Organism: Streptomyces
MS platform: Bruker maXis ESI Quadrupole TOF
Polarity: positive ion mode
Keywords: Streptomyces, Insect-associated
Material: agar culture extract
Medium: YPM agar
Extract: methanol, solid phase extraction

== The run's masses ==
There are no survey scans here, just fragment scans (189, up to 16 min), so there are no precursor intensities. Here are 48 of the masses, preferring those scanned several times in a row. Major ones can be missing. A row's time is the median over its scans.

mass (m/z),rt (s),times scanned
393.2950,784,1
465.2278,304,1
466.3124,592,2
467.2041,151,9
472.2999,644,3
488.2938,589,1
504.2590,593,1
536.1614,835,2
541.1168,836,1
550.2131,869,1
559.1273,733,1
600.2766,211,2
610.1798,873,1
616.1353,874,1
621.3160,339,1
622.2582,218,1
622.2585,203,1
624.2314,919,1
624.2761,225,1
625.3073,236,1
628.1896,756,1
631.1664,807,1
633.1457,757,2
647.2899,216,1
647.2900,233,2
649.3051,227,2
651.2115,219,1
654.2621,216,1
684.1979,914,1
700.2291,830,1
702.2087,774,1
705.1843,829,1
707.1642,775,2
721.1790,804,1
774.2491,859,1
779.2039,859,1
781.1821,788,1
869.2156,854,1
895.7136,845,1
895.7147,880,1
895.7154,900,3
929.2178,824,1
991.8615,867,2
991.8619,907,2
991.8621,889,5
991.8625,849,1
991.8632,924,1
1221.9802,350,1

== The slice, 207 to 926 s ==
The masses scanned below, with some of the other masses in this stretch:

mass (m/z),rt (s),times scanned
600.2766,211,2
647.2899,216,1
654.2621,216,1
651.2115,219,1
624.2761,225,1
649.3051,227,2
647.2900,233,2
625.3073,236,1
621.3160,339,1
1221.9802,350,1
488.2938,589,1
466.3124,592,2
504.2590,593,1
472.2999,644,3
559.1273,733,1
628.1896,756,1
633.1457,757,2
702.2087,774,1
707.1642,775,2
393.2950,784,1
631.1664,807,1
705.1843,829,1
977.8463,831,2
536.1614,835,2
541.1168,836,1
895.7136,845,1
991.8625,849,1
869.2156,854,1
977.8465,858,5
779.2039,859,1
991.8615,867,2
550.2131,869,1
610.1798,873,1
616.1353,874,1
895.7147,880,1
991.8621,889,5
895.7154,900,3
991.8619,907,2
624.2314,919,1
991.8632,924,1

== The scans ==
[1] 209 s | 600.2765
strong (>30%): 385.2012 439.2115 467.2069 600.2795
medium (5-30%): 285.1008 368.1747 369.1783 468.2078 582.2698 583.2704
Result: Ranked ion formulas (unconfirmed): C32H42NO10+, score 0.67; C32H43NO8P+, score 0.08. The first would be C32H41NO10 as [M+H]+. Under C32H42NO10+: fragment formulas: 582.2698 C32H40NO9+, 467.2069 C27H31O7+, 439.2115 C26H31O6+, 385.2012 C23H29O5+, 368.1747 C18H26NO7+. Precursor loses H2O to 582.2698.

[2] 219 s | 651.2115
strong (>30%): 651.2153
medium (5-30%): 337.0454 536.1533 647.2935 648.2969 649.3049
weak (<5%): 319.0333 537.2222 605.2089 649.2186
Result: Precursor loses CH2O2 to 605.2089.

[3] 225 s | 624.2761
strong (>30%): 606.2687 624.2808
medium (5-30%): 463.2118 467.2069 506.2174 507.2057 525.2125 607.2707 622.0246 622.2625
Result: Ranked ion formulas (unconfirmed): C27H47NO13P+, score 0.59; C32H43NNaO10+, score 0.26; C29H42N3O12+, score 0.12. The first would be C27H46NO13P as [M+H]+. Under C27H47NO13P+: fragment formulas: 606.2687 C27H45NO12P+, 525.2125 C22H38O12P+, 506.2174 C22H37NO10P+, 467.2069 C20H36O10P+, 463.2118 C21H36O9P+. Precursor loses H2O to 606.2687.

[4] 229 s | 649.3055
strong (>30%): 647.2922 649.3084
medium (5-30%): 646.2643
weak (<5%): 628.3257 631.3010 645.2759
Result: Ranked ion formulas (unconfirmed): C30H49O15+, score 0.11.

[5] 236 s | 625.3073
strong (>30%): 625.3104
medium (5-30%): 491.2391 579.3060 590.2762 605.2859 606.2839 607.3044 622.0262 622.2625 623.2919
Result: Precursor loses H2O to 607.3044, H2O + NH3 to 590.2762, CH2O2 to 579.3060.

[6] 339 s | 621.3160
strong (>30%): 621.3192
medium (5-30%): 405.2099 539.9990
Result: Ion C27H46N6NaO9+, likely [M+Na]+ of C27H46N6O9; structure open. This scan alone may not settle the call.
Ranked candidates for C27H46N6O9 [M+Na]+:
O=C1C=CC(=O)N(O)CCCCCNC(=O)CCC(=O)N(O)CCCCCNC(=O)CCC(=O)N(O)CCCCCN1 (in silico) (0.13)
none of these (0.87)

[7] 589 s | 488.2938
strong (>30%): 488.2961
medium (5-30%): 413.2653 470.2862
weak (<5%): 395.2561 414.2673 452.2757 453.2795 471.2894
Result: Likely glycocholic acid, CC(CCC(=O)NCC(=O)O)C1CCC2C3C(O)CC4CC(O)CCC4(C)C3CC(O)C12C or a close isomer (C26H43NO6, [M+Na]+). Class: Steroids and steroid derivatives.
Ranked candidates for C26H43NO6 [M+Na]+:
glycocholic acid, CC(CCC(=O)NCC(=O)O)C1CCC2C3C(O)CC4CC(O)CCC4(C)C3CC(O)C12C (0.39)
CC(CCC(=O)NCC(=O)O)C1CCC2C3CC(O)C4CC(O)CCC4(C)C3CC(O)C12C (0.11)
CC(CCC(=O)NCC(=O)O)C1CCC2C3(O)CCC4CC(O)CCC4(C)C3CC(O)C12C (0.05)
none of these (0.45)
Assigned peaks:
413.2653 C24H38NaO4+ (C2H5NO2 lost)
470.2862 C26H41NNaO5+ (H2O lost)
488.2961 C26H43NNaO6+ precursor

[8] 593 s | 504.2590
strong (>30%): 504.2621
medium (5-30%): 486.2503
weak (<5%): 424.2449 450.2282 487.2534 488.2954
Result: Ranked ion formulas (unconfirmed): C27H38NO8+, score 0.49; C25H39NNaO8+, score 0.08. Precursor loses H2O to 486.2503, 3 H2O to 450.2282.

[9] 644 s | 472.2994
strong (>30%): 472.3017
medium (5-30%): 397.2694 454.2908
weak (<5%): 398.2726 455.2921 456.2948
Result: Tentatively glycodeoxycholic acid, CC(CCC(=O)NCC(=O)O)C1CCC2C3CCC4CC(O)CCC4(C)C3CC(O)C12C (C26H43NO5, [M+Na]+). Class: Steroids and steroid derivatives.
Ranked candidates for C26H43NO5 [M+Na]+:
glycodeoxycholic acid, CC(CCC(=O)NCC(=O)O)C1CCC2C3CCC4CC(O)CCC4(C)C3CC(O)C12C (0.68)
Glycoursodeoxycholic acid, CC(CCC(=O)NCC(=O)O)C1CCC2C3C(O)CC4CC(O)CCC4(C)C3CCC12C (0.04)
Glycohyodeoxycholic acid, CC(CCC(=O)NCC(=O)O)C1CCC2C3CC(O)C4CC(O)CCC4(C)C3CCC12C (0.04)
none of these (0.24)
Assigned peaks:
397.2694 C24H38NaO3+ (C2H5NO2 lost)
454.2908 C26H41NNaO4+ (H2O lost)
472.3017 C26H43NNaO5+ precursor

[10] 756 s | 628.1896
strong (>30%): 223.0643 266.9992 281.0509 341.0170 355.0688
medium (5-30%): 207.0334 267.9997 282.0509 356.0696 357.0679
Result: Unknown.

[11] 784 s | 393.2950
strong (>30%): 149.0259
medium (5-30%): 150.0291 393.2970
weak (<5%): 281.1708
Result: Best ion formula, uncertain: C22H42NaO4+. This scan alone may not settle the call. Some main peaks are unassigned, so the spectrum may be mixed.

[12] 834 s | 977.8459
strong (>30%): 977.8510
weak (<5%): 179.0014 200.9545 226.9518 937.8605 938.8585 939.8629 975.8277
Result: Likely siloxane background ion. This scan alone may not settle the call.

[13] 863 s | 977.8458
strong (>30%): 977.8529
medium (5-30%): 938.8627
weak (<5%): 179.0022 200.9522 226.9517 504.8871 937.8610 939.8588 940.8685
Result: Likely siloxane background ion. This scan alone may not settle the call.

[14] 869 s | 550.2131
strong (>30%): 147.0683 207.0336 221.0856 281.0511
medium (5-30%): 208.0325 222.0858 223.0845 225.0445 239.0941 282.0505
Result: Likely siloxane background ion.

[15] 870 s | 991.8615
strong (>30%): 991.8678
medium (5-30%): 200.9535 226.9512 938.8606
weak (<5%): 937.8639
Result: Likely siloxane background ion. This scan alone may not settle the call.

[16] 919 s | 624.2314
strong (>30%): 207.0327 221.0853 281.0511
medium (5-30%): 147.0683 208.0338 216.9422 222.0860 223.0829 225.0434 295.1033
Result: Likely siloxane background ion.

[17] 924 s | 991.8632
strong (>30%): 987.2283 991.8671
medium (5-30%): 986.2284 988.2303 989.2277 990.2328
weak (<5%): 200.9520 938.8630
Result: Likely siloxane background ion. This scan alone may not settle the call.

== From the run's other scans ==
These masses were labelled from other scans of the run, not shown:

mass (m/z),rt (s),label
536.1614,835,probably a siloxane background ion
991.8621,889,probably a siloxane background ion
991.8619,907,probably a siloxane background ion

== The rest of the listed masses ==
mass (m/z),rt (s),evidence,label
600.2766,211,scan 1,no label
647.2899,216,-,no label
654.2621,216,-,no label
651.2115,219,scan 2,no label
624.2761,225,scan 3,no label
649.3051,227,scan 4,no label
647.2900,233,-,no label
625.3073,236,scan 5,no label
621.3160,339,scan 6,probably C27H46N6O9 [M+Na]+
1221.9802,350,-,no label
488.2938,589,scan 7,"likely glycocholic acid or an isomer, C26H43NO6 [M+Na]+"
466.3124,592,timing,probably [M+H]+ of the molecule that gives 488.2938 (likely glycocholic acid or an isomer)
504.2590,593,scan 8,no label
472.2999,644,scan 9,"tentatively glycodeoxycholic acid, C26H43NO5 [M+Na]+"
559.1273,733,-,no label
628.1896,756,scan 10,no label
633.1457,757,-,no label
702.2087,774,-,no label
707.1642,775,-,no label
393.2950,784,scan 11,tentatively C22H42NaO4+ (the spectrum may be mixed)
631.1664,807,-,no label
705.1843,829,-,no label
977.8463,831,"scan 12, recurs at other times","probably a siloxane background ion (perhaps background, or a peak's tail)"
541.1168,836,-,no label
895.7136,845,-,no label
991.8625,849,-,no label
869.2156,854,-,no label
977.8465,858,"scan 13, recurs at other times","probably a siloxane background ion (perhaps background, or a peak's tail)"
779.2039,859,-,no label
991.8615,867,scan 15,probably a siloxane background ion
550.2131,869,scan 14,probably a siloxane background ion
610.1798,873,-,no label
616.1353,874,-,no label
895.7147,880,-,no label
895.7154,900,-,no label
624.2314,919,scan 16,probably a siloxane background ion
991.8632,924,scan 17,probably a siloxane background ion

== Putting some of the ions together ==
- At 589 s, 2 masses probably come from one molecule, likely glycocholic acid or an isomer (C26H43NO6): 488.2938 [M+Na]+ and 466.3124 [M+H]+.